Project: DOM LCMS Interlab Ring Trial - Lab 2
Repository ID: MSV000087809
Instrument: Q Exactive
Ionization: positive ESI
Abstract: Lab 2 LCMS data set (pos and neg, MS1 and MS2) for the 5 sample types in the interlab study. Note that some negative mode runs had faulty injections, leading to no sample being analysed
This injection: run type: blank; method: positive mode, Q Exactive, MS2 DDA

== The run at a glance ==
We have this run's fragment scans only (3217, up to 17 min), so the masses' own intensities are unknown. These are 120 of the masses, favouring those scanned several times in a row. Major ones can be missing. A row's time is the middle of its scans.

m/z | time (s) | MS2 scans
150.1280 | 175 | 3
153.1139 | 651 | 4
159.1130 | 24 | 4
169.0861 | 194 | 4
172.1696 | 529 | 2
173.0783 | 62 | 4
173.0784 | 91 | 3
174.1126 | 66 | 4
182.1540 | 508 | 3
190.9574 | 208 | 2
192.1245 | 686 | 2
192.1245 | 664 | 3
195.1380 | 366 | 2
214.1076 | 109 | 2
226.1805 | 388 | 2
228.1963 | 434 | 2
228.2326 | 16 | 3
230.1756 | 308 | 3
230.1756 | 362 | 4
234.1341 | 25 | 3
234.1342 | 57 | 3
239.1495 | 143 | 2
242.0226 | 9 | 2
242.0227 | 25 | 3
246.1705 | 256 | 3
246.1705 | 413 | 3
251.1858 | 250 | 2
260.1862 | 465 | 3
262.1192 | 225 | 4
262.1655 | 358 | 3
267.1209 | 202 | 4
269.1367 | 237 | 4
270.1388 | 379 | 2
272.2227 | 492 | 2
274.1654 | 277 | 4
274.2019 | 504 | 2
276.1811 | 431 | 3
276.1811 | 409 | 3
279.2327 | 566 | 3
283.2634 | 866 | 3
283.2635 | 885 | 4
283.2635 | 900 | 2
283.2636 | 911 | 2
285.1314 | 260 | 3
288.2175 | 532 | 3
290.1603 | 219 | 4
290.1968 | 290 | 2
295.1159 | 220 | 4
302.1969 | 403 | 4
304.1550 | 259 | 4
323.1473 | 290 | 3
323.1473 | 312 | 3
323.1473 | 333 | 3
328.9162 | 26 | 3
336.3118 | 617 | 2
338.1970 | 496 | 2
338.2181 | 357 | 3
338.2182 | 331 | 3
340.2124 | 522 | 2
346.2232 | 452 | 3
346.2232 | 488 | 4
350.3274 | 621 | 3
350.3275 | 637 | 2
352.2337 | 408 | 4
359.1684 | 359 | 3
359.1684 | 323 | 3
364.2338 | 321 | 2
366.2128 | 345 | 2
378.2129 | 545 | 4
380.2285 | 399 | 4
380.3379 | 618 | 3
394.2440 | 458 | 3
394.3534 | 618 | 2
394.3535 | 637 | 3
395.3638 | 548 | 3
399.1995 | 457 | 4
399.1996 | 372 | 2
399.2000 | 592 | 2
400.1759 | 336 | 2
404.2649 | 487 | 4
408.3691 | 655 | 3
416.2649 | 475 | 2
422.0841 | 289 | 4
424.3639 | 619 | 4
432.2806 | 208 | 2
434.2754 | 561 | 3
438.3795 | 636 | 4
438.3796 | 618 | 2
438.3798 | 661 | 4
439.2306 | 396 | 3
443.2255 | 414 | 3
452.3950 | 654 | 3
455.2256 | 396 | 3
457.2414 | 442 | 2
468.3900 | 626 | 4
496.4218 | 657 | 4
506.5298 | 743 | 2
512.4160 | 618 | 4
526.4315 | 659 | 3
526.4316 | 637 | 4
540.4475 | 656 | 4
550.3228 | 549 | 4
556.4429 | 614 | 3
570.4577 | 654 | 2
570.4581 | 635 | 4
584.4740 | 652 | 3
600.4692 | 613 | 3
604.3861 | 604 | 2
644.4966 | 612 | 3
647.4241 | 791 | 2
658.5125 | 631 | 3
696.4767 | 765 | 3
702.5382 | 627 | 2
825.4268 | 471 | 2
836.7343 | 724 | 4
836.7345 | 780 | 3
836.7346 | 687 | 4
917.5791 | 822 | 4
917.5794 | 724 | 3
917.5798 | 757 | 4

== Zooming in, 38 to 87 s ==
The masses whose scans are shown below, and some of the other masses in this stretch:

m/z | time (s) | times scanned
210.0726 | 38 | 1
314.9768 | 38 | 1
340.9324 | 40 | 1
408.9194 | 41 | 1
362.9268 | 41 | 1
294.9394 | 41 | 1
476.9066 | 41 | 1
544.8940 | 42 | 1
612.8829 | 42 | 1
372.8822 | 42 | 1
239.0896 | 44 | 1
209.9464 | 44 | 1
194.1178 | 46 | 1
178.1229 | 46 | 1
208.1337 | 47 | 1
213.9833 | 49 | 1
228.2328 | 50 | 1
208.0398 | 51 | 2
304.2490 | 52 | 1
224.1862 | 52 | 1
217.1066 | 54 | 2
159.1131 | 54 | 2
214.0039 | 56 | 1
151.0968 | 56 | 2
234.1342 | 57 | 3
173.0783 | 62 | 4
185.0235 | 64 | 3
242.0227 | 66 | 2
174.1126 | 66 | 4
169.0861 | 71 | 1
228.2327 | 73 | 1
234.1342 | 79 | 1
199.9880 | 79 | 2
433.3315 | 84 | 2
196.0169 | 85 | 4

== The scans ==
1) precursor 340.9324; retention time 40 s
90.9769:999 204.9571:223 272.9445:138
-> Likely inorganic or metal-containing ion.

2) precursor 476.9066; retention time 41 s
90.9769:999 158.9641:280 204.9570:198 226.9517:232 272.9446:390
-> Likely inorganic or metal-containing ion.

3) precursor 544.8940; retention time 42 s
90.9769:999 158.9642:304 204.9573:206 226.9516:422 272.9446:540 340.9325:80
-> Likely inorganic or metal-containing ion.

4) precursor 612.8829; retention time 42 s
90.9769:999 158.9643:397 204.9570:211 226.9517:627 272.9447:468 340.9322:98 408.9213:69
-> Likely inorganic or metal-containing ion.

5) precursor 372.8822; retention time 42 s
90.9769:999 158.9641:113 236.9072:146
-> Likely inorganic or metal-containing ion.

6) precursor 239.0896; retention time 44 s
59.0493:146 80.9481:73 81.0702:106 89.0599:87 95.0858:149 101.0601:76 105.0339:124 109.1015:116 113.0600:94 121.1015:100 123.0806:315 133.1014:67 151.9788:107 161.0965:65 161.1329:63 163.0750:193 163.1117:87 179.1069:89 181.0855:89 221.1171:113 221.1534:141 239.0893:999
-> Best ion formula, uncertain: C10H16NaO5+. This spectrum alone may not be enough to confirm it.
Peak formulas, by exact mass: 59.0493 C3H7O+; 81.0702 C6H9+; 89.0599 C4H9O2+; 95.0858 C7H11+; 101.0601 C5H9O2+; 105.0339 C7H5O+; 109.1015 C8H13+; 113.0600 C6H9O2+; 163.0750 C10H11O2+; 181.0855 C10H13O3+; 239.0893 C10H16NaO5+ (precursor)

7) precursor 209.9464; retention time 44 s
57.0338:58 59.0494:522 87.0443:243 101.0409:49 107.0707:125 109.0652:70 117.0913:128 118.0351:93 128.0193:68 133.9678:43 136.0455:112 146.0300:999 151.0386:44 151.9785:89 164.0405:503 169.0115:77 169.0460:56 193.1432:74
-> Not annotated.

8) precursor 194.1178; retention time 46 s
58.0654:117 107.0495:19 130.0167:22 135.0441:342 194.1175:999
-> Tentatively (4-carboxyphenyl)methyl-trimethylazanium, C[N+](C)(C)Cc1ccc(C(=O)O)cc1 or a related isomer (C11H16NO2, [M]+).
Peak formulas, by exact mass: 58.0654 C3H8N+; 107.0495 C7H7O+ loss of C4H9NO; 135.0441 C8H7O2+ loss of C3H9N; 194.1175 C11H16NO2+ (precursor)
Chance of each structure for C11H16NO2 [M]+: (4-carboxyphenyl)methyl-trimethylazanium, C[N+](C)(C)Cc1ccc(C(=O)O)cc1: 35%; (3-carboxyphenyl)methyl-trimethylazanium, C[N+](C)(C)Cc1cccc(C(=O)O)c1: 6%; other: 59%

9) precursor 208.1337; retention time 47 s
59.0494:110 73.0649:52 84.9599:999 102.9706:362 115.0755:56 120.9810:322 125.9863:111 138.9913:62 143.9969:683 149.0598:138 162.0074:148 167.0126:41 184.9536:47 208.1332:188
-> Best ion formula, uncertain: C12H18NO2+. Some main peaks are unassigned, so the spectrum may be mixed.

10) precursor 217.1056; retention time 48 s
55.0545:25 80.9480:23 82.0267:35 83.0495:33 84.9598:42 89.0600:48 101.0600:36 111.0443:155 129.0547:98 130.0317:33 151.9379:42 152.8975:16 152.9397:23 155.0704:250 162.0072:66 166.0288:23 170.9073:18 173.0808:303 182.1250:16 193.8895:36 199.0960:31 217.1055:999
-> Best ion formula, uncertain: C9H14N4NaO+. This spectrum alone may not be enough to confirm it.

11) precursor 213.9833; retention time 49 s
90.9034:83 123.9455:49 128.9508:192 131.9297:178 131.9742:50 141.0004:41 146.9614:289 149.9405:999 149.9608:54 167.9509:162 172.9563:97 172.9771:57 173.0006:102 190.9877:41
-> Likely inorganic or metal-containing ion.

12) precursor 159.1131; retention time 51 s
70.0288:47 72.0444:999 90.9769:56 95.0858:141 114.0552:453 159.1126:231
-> Tentatively N,N-dimethylmorpholine-4-carboxamide, CN(C)C(=O)N1CCOCC1 (C7H14N2O2, [M+H]+). Likely class: Oxazinanes.
Peak formulas, by exact mass: 70.0288 C3H4NO+ loss of C4H11NO; 72.0444 C3H6NO+ loss of C4H9NO; 114.0552 C5H8NO2+ loss of C2H7N; 159.1126 C7H15N2O2+ (precursor)
Chance of each structure for C7H14N2O2 [M+H]+: N,N-dimethylmorpholine-4-carboxamide, CN(C)C(=O)N1CCOCC1: 61%; other: 39%

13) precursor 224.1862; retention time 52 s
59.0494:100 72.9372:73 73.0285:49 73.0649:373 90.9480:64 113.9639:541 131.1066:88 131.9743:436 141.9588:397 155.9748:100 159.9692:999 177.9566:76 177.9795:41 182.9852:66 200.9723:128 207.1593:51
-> Ion formula C10H26NO4+; adduct and structure open. Some main peaks are unassigned, so the spectrum may be mixed.

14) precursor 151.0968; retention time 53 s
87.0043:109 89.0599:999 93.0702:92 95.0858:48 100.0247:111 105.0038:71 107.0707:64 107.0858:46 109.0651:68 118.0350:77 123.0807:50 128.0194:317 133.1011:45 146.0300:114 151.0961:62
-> Tentatively Triethylene glycol, OCCOCCOCCO or a related isomer (C6H14O4, [M+H]+). Likely class: Organooxygen compounds.
Peak formulas, by exact mass: 89.0599 C4H9O2+ loss of C2H6O2; 107.0707 C4H11O3+ loss of C2H4O; 151.0961 C6H15O4+ (precursor)
Chance of each structure for C6H14O4 [M+H]+: Triethylene glycol, OCCOCCOCCO: 47%; other: 53%

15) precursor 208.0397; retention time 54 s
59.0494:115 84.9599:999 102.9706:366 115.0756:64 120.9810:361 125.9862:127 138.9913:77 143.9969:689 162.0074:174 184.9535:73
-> Likely calcium adduct ion: CaC7H10N3O2+.

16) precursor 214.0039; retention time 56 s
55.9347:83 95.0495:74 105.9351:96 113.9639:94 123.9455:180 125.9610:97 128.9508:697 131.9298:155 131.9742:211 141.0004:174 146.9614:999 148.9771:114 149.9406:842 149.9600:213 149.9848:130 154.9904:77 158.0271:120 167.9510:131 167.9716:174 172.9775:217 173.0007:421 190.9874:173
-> Likely inorganic or metal-containing ion.

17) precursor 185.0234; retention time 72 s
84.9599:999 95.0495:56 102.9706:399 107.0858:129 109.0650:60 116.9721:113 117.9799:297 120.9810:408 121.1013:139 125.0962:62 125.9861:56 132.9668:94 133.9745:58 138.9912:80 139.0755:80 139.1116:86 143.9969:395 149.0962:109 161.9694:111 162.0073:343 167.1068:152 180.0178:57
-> Likely calcium adduct ion: CaC6H8N3Na+.

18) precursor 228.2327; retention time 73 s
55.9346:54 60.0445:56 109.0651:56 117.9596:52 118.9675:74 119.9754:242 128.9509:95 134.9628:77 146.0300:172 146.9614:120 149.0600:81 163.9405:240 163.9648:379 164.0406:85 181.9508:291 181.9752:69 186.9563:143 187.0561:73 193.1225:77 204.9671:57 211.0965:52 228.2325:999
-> Best ion formula, uncertain: C14H30NO+. This spectrum alone may not be enough to confirm it. Some main peaks are unassigned, so the spectrum may be mixed.

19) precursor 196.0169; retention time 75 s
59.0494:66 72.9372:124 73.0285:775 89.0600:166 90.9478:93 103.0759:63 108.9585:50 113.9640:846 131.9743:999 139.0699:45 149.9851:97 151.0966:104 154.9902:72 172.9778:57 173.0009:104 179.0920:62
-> Likely iron adduct ion: FeC6H10N3O+.

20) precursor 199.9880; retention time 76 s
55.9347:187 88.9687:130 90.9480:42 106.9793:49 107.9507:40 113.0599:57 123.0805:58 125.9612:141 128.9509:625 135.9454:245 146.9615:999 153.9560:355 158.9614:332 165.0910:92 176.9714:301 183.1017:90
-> Likely inorganic or metal-containing ion.

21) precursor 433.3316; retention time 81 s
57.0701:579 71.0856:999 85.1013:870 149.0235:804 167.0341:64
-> Likely formula C27H44O4 ([M+H]+, ion C27H45O4+). Likely class: Benzene and substituted derivatives.
Peak formulas, by exact mass: 57.0701 C4H9+; 71.0856 C5H11+; 85.1013 C6H13+; 149.0235 C8H5O3+; 167.0341 C8H7O4+
Chance of each structure for C27H44O4 [M+H]+: CC(C)CCCCCCCOC(=O)c1ccccc1C(=O)OCCCCCCC(C)C: 14%; 2-O-decyl 1-O-nonyl benzene-1,2-dicarboxylate, CCCCCCCCCCOC(=O)c1ccccc1C(=O)OCCCCCCCCC: 9%; other: 77%

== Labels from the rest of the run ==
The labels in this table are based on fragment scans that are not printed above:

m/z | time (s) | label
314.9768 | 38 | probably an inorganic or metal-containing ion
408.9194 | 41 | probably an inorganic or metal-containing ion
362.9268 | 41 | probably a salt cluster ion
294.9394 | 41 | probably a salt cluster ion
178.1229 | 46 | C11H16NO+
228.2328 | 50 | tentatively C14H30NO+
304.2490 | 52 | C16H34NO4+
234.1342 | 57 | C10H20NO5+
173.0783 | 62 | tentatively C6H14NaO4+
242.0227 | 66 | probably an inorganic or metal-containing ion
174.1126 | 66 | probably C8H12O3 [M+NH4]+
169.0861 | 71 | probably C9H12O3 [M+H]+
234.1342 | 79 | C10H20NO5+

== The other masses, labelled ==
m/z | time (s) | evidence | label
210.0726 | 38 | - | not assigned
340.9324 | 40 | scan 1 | probably an inorganic or metal-containing ion
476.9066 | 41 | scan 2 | probably an inorganic or metal-containing ion
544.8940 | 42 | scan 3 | probably an inorganic or metal-containing ion
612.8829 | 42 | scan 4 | probably an inorganic or metal-containing ion
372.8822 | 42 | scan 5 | probably an inorganic or metal-containing ion
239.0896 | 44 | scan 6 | tentatively C10H16NaO5+
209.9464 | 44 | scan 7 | not assigned
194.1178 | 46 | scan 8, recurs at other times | tentatively (4-carboxyphenyl)methyl-trimethylazanium or an isomer, C11H16NO2 [M]+, usually a lab contaminant (perhaps background, or a peak's tail)
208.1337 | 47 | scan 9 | tentatively C12H18NO2+ (the spectrum may be mixed)
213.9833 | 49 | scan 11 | probably an inorganic or metal-containing ion
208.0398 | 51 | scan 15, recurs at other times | probably a calcium adduct ion (perhaps background, or a peak's tail)
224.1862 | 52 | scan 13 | probably C10H26NO4+ (the spectrum may be mixed)
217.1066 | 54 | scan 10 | tentatively C9H14N4NaO+
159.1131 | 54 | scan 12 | tentatively N,N-dimethylmorpholine-4-carboxamide, C7H14N2O2 [M+H]+
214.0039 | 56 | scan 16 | probably an inorganic or metal-containing ion
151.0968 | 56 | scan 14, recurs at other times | tentatively Triethylene glycol or an isomer, C6H14O4 [M+H]+, usually a lab contaminant (perhaps background, or a peak's tail)
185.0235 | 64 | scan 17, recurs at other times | probably a calcium adduct ion (perhaps background, or a peak's tail)
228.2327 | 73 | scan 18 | tentatively C14H30NO+ (the spectrum may be mixed)
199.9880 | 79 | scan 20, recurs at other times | probably an inorganic or metal-containing ion (perhaps background, or a peak's tail)
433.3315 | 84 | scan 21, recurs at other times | probably C27H44O4 [M+H]+ (perhaps background, or a peak's tail)
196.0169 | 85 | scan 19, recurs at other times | probably an iron adduct ion (perhaps background, or a peak's tail)